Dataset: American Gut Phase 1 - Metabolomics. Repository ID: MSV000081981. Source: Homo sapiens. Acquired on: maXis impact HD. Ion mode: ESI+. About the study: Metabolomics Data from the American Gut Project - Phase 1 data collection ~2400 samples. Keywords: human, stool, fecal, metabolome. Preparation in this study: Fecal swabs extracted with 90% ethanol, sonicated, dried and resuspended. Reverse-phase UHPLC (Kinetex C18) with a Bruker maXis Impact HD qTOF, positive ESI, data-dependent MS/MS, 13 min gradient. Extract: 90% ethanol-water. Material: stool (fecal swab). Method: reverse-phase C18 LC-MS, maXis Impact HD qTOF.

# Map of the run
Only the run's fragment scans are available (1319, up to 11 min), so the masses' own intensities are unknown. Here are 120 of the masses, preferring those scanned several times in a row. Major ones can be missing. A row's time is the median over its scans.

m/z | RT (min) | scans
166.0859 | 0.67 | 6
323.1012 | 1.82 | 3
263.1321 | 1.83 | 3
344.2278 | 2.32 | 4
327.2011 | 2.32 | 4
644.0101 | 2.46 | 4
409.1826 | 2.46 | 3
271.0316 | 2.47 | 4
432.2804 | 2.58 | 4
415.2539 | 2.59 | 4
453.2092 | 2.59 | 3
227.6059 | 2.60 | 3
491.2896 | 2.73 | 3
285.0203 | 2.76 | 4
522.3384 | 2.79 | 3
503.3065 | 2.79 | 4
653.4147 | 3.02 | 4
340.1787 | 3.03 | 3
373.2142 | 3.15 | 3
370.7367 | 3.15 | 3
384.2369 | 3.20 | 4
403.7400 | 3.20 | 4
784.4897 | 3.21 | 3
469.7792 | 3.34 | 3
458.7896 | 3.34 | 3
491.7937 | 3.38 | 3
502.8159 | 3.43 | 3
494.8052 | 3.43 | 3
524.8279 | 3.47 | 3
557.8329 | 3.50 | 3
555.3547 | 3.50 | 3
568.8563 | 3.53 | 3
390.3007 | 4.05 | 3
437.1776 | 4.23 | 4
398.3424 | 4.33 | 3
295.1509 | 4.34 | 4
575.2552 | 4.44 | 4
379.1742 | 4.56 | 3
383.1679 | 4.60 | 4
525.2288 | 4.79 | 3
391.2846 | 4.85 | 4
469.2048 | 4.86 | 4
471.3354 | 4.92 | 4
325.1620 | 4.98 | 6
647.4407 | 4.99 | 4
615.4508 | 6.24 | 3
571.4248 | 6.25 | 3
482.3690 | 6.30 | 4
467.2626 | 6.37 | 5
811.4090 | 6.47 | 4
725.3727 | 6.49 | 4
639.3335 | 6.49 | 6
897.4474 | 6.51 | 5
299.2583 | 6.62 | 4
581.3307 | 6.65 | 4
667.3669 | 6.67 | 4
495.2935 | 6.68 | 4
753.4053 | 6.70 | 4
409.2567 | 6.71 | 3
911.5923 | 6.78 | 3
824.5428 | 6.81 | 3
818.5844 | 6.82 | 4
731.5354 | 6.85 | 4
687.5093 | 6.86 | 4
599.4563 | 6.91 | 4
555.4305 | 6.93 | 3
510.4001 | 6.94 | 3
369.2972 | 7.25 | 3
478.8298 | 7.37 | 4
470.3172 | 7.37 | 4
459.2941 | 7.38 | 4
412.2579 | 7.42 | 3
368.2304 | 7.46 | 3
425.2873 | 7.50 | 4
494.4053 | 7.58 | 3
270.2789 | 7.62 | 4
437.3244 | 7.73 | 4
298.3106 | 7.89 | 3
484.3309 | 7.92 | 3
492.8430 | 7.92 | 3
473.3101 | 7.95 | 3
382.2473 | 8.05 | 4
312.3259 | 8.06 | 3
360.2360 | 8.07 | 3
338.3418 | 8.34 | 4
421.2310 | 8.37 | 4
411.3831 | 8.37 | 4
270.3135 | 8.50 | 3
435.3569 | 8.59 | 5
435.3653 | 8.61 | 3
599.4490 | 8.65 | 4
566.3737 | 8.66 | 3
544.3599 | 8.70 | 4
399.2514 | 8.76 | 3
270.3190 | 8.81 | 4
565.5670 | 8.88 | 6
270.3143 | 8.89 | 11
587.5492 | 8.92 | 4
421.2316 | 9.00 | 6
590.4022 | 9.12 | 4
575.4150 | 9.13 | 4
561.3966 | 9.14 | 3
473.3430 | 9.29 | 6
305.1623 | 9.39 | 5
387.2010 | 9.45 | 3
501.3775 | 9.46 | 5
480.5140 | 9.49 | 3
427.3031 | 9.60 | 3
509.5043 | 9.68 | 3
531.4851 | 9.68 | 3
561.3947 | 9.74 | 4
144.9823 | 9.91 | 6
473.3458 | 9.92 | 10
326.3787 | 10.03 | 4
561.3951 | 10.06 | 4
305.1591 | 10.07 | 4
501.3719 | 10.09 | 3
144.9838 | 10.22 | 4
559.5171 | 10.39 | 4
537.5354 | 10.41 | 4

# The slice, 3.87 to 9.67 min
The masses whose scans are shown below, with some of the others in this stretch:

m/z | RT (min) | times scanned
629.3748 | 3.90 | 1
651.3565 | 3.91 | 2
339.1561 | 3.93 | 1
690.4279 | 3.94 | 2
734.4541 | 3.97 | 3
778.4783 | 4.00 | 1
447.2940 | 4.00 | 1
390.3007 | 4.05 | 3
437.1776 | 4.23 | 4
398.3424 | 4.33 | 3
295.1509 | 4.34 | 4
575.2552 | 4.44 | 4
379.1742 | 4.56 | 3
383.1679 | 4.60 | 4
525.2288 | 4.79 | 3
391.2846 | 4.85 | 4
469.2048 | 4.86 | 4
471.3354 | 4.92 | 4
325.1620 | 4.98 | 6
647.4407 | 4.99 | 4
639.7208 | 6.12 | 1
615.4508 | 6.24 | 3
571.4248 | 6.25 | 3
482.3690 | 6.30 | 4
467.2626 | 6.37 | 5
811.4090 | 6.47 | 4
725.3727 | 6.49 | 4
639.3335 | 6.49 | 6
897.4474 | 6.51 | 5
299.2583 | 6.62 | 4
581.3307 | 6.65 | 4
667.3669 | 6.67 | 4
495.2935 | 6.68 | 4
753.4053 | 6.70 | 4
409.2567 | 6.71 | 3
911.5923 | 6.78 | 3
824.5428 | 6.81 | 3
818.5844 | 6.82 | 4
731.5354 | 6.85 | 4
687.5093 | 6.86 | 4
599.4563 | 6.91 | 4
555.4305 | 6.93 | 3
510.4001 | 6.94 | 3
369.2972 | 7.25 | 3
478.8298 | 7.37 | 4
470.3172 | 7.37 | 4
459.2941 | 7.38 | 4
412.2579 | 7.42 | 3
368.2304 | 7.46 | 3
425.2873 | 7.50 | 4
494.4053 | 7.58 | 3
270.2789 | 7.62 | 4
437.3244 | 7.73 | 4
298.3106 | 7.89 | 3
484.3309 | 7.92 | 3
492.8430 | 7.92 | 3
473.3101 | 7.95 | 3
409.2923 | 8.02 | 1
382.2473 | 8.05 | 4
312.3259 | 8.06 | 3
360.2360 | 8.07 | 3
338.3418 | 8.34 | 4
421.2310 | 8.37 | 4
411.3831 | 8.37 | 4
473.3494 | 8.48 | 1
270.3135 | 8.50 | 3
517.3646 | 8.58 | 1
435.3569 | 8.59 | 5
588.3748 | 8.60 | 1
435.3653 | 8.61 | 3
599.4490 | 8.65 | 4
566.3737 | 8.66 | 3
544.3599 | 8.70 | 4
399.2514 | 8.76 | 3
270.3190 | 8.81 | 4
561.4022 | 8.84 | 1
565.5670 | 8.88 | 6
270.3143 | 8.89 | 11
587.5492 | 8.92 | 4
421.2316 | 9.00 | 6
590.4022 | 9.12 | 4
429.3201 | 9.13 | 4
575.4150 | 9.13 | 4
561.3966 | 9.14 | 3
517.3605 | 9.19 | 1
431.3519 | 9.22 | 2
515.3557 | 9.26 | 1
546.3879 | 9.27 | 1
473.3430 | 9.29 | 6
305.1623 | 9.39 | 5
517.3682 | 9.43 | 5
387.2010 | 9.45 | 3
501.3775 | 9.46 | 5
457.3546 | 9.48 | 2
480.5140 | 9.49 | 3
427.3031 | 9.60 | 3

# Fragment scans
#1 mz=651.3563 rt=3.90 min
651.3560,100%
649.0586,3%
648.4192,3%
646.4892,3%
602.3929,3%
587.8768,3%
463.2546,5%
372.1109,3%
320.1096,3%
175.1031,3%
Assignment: Ion formula probably C29H56NaO14+. This ion alone may not settle the call.

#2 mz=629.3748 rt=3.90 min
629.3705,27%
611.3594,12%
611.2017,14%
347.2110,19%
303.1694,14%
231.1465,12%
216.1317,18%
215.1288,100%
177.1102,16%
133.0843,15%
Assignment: Ion formula probably C29H57O14+. This scan alone may not settle the call.

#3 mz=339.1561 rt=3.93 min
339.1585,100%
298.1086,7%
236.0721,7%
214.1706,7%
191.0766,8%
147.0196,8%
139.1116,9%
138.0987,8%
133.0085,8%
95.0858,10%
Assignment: Ion formula probably C19H24NaO4+.

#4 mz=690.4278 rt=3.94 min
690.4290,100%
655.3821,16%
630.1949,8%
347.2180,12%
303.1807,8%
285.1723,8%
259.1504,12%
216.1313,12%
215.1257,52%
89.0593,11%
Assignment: Ion formula probably C31H64NO15+. This scan alone may not settle the call.

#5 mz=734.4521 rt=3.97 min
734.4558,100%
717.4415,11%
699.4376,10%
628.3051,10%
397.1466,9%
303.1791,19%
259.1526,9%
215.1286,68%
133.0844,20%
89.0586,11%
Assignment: Likely formula C33H64O16 ([M+NH4]+, ion C33H68NO16+). This scan alone may not settle the call. Estimated probability 0.88.
Chance of each structure for C33H64O16 [M+NH4]+:
O=C(O)CCCCCCCC(=O)OCCOCCOCCOCCOCCOCCOCCOCCOCCOCCOCCOCCO (in silico), p=16%
other, p=84%
Peaks:
89.0586 C4H9O2+
215.1286 C11H19O4+
259.1526 C13H23O5+
303.1791 C15H27O6+
397.1466 C19H25O9+
734.4558 precursor

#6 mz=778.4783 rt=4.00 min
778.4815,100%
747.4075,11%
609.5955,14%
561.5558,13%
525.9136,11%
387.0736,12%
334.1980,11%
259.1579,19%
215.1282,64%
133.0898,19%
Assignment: The ion is C35H72NO17+. This scan alone may not settle the call.

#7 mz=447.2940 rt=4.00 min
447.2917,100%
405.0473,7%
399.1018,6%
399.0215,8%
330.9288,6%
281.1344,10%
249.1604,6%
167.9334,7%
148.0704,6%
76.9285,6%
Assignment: Ion formula probably C21H44NaO8+. This ion alone may not settle the call.

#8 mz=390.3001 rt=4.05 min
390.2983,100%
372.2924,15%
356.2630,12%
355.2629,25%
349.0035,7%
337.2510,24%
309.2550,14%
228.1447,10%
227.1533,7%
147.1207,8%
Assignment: The ion is C24H40NO3+.

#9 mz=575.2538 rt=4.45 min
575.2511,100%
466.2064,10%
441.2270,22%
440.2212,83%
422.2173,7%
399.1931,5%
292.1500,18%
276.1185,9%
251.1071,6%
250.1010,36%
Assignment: [M+H]+ of C33H35FN2O6; probably para-Hydroxyatorvastatin, CC(C)c1c(C(=O)Nc2ccc(O)cc2)c(-c2ccccc2)c(-c2ccc(F)cc2)n1CCC(O)CC(O)CC(=O)O or a near isomer. Estimated probability 0.90.
Chance of each structure for C33H35FN2O6 [M+H]+:
para-Hydroxyatorvastatin, CC(C)c1c(C(=O)Nc2ccc(O)cc2)c(-c2ccccc2)c(-c2ccc(F)cc2)n1CCC(O)CC(O)CC(=O)O, p=43%
ortho-Hydroxyatorvastatin, CC(C)c1c(C(=O)Nc2ccccc2O)c(-c2ccccc2)c(-c2ccc(F)cc2)n1CCC(O)CC(O)CC(=O)O, p=12%
other, p=45%
Peaks:
250.1010 C17H13FN+
276.1185 C19H15FN+
292.1500 C20H19FN+
575.2511 precursor

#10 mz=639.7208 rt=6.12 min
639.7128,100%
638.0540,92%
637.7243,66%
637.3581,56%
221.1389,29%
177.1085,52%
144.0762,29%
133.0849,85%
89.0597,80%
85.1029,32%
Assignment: Fragments with one fitting formula: 144.0762 C5H10N3O2+, 89.0597 C4H9O2+. Commonly read as 89.0597 (polyethylene glycol unit), though other structures fit.

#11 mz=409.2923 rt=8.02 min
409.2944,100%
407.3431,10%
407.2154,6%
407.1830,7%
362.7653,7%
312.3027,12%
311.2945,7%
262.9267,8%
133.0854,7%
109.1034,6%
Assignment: Ion formula probably C22H42NaO5+. This ion alone may not settle the call.

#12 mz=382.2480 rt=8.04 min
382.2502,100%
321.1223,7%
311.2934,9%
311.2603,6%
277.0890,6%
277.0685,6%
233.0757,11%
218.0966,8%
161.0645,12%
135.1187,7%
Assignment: Unknown.

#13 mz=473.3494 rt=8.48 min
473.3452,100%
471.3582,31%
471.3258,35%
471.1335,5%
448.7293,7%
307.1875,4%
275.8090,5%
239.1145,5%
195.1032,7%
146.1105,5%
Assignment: No confident match or formula.

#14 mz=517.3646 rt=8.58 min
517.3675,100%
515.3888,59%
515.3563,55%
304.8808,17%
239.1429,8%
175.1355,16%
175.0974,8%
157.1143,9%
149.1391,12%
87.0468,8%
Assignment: Fragments with one fitting formula: 149.1391 C5H17N4O+.

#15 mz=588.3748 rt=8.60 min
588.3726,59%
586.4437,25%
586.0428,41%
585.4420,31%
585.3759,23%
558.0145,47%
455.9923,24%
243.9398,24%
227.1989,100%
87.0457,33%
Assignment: No annotation.

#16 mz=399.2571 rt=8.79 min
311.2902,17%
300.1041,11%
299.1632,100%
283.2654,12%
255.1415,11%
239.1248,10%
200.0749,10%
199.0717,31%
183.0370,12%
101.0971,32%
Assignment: No confident match or formula.

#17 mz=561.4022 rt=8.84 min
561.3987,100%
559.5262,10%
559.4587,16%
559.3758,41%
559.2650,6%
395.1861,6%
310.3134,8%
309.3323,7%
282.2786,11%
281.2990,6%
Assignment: No annotation.

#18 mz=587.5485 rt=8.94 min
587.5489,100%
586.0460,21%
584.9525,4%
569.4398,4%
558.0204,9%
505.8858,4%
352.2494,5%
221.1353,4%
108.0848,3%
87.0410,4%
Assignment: Ion formula probably C36H72N2NaO2+. This ion alone may not settle the call.

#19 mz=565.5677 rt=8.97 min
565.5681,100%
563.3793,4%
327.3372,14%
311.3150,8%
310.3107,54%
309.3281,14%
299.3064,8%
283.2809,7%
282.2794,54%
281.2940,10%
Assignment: [M+H]+ of C36H72N2O2; probably N-[2-(hexadecanoylamino)ethyl]octadecanamide, CCCCCCCCCCCCCCCCCC(=O)NCCNC(=O)CCCCCCCCCCCCCCC or a near isomer. Estimated probability 0.73.
Peaks:
281.2940 C18H37N2+
282.2794 C18H36NO+
299.3064 C18H39N2O+
310.3107 C20H40NO+
327.3372 C20H43N2O+
565.5681 precursor

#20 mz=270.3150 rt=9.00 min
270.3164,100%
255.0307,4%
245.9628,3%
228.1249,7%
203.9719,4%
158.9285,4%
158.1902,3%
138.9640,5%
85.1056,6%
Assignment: The ion is C18H40N+.

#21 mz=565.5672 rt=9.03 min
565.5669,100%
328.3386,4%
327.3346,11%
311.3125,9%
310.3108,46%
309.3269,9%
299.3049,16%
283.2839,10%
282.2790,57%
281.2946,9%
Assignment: [M+H]+ of C36H72N2O2; probably N-[2-(hexadecanoylamino)ethyl]octadecanamide, CCCCCCCCCCCCCCCCCC(=O)NCCNC(=O)CCCCCCCCCCCCCCC or a near isomer. Estimated probability 0.73. Class: Fatty Acyls.
Peaks:
281.2946 C18H37N2+
282.2790 C18H36NO+
299.3049 C18H39N2O+
309.3269 C20H41N2+
310.3108 C20H40NO+
327.3346 C20H43N2O+
565.5669 precursor

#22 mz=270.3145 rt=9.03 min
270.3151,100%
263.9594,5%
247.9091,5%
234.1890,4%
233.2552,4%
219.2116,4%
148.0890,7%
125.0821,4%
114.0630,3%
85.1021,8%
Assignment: Ion formula probably C18H40N+. This scan alone may not settle the call.

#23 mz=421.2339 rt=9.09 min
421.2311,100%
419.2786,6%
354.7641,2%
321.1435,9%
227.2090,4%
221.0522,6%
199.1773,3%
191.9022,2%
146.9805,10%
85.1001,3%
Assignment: [M+Na]+ of C18H39O7P, probably Tri(butoxyethyl)phosphate, CCCCOCCOP(=O)(OCCOCCCC)OCCOCCCC.

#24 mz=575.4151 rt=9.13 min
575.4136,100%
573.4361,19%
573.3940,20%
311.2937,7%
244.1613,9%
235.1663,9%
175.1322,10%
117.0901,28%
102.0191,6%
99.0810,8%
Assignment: Fragments with one fitting formula: 102.0191 C3H4NO3+, 99.0810 C6H11O+.

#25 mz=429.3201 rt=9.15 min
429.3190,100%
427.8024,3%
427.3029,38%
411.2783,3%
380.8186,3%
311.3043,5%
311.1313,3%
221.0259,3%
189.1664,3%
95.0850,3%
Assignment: Ion formula probably C24H45O6+.

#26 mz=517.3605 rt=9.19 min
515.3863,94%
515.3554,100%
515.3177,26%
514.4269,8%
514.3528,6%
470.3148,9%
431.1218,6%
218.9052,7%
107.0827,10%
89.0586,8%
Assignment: Fragments with one fitting formula: 89.0586 C4H9O2+.

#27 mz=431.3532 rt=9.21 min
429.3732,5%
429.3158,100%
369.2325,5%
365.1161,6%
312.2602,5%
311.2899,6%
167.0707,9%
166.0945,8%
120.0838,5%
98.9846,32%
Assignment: Ion formula probably C28H47O3+. This scan alone may not settle the call. Some main peaks are unassigned, so the spectrum may be mixed.

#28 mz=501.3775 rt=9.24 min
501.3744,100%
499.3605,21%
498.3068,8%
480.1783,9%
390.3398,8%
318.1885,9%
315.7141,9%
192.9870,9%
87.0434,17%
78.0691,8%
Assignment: Fragments with one fitting formula: 87.0434 C4H7O2+.

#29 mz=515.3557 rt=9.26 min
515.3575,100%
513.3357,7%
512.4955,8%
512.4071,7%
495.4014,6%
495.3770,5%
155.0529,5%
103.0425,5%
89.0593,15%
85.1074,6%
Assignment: Fragments with one fitting formula: 89.0593 C4H9O2+. Commonly read as 89.0593 (polyethylene glycol unit), though other structures fit.

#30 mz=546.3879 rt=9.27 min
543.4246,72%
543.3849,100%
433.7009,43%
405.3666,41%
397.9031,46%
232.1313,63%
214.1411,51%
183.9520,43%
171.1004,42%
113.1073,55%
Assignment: Mass differences fit C2H8NO4P to 405.3666. Fragments with one fitting formula: 113.1073 C6H13N2+.

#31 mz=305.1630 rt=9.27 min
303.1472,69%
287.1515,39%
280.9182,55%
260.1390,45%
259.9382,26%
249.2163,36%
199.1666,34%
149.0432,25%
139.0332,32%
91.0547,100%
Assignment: Mass differences fit H2O to 287.1515. Fragments with one fitting formula: 91.0547 C7H7+. Commonly read as 91.0547 (benzyl or tropylium), though other structures fit.

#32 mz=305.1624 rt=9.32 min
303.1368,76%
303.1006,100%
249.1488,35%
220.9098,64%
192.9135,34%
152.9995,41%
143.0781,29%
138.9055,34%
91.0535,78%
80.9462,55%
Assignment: Fragments with one fitting formula: 91.0535 C7H7+. Commonly read as 91.0535 (benzyl or tropylium), though other structures fit.

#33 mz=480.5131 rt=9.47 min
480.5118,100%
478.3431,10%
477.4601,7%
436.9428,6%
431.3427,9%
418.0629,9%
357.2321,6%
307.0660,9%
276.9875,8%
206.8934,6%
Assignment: Ion formula probably C32H66NO+. This scan alone may not settle the call.

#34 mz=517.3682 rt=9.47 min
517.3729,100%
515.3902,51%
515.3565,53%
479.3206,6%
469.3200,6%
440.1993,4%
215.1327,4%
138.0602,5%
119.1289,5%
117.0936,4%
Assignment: Fragments with one fitting formula: 119.1289 C4H15N4+.

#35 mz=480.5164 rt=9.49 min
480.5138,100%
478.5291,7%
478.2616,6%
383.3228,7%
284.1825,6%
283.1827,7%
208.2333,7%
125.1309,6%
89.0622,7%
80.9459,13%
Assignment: Ion formula probably C32H66NO+. This scan alone may not settle the call.

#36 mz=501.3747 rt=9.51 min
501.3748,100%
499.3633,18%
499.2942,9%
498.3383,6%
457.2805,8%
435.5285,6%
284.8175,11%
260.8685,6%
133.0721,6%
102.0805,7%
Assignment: No annotation.

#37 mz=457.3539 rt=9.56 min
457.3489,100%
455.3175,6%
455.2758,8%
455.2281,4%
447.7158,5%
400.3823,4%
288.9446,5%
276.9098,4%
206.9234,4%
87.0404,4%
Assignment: No annotation.

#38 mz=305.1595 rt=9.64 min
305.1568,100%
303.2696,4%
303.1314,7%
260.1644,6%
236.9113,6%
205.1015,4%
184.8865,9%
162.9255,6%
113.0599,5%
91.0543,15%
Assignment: Fragments with one fitting formula: 113.0599 C6H9O2+, 91.0543 C7H7+. Commonly read as 91.0543 (benzyl or tropylium), though other structures fit.

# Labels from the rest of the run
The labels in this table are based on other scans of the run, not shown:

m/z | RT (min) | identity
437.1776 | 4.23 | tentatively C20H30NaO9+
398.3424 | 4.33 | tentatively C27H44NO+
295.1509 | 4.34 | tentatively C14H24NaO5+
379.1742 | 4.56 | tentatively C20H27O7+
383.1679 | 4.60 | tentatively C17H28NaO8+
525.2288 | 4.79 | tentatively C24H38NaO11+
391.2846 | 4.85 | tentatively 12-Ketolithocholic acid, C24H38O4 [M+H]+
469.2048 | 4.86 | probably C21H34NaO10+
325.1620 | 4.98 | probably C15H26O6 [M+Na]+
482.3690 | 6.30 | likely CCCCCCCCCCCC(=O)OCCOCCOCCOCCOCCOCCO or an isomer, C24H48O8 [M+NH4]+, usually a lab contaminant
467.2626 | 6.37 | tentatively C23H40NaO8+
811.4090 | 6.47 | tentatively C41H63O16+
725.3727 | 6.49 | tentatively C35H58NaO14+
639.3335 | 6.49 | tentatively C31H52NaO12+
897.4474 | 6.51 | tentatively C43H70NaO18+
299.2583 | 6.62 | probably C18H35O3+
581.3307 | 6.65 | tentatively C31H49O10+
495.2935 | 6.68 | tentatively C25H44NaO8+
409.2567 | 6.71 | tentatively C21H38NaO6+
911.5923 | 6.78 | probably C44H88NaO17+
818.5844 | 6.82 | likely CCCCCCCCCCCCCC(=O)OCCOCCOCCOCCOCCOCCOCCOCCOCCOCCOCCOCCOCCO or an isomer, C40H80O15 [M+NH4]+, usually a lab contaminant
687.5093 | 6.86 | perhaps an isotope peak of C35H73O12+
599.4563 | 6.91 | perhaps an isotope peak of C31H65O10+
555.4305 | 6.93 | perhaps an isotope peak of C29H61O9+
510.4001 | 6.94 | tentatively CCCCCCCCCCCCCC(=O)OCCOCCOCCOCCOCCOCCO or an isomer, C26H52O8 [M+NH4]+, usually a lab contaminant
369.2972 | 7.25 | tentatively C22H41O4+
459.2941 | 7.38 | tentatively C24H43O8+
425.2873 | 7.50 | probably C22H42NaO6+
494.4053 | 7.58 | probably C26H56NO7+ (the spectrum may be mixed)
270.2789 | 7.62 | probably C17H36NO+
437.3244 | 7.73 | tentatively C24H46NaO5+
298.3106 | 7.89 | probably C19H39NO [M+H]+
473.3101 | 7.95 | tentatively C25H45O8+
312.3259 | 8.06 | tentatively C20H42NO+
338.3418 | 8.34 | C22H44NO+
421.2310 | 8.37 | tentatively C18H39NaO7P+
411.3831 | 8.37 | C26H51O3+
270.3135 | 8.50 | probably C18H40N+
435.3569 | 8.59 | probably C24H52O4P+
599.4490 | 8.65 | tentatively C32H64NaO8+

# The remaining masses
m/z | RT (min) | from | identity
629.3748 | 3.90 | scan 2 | tentatively C29H57O14+
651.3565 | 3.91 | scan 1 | tentatively C29H56NaO14+
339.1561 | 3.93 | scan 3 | tentatively C19H24NaO4+
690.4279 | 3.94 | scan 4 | tentatively C31H64NO15+
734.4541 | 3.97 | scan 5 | probably C33H64O16 [M+NH4]+
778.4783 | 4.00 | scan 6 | probably C35H72NO17+
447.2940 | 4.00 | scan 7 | tentatively C21H44NaO8+
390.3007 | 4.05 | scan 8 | probably C24H40NO3+
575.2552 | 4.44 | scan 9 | likely para-Hydroxyatorvastatin or an isomer, C33H35FN2O6 [M+H]+
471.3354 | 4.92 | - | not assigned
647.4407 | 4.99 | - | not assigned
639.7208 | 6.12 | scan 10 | not assigned
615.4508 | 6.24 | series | likely an ethoxylated polymer, in a series with steps of C2H4O
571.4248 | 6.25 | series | likely an ethoxylated polymer, in a series with steps of C2H4O
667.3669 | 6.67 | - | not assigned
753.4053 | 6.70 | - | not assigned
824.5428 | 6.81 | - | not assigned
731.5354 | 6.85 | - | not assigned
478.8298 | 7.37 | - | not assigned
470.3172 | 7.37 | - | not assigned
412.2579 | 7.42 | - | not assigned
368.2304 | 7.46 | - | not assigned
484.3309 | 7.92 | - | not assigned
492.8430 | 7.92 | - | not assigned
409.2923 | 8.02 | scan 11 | tentatively C22H42NaO5+
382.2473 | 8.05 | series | likely an ethoxylated polymer, in a series with steps of C2H4O
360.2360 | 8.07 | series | likely an ethoxylated polymer, in a series with steps of C2H4O
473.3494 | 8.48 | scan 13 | not assigned
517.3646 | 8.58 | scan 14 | not assigned
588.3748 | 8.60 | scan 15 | not assigned
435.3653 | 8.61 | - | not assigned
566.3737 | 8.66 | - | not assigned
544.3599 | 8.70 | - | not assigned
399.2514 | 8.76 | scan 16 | not assigned
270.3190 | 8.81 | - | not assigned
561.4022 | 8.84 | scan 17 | not assigned
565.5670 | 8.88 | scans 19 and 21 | likely N-[2-(hexadecanoylamino)ethyl]octadecanamide or an isomer, C36H72N2O2 [M+H]+, usually a lab contaminant
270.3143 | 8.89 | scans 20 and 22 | probably C18H40N+
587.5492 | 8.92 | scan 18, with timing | probably [M+Na]+ of the molecule that gives 565.5670 (likely N-[2-(hexadecanoylamino)ethyl]octadecanamide or an isomer), usually a lab contaminant
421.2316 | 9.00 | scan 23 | likely Tri(butoxyethyl)phosphate, C18H39O7P [M+Na]+, usually a lab contaminant
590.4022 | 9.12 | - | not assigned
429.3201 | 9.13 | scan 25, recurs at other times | tentatively C24H45O6+ (perhaps background, or a peak's tail)
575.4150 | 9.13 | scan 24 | not assigned
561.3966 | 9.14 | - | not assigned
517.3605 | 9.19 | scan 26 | not assigned
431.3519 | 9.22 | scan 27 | tentatively C28H47O3+ (the spectrum may be mixed)
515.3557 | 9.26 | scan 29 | not assigned
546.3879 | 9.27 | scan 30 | not assigned
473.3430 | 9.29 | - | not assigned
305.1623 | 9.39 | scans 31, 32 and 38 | not assigned
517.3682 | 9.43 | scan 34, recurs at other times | not assigned (perhaps background, or a peak's tail)
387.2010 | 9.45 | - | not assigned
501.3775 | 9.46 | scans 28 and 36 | not assigned
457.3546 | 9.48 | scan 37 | not assigned
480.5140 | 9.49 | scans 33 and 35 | tentatively C32H66NO+
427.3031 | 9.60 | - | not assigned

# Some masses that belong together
- At 8.88 min, 2 masses probably come from one molecule, likely N-[2-(hexadecanoylamino)ethyl]octadecanamide or an isomer (C36H72N2O2), usually a lab contaminant: 565.5670 [M+H]+ and 587.5492 [M+Na]+.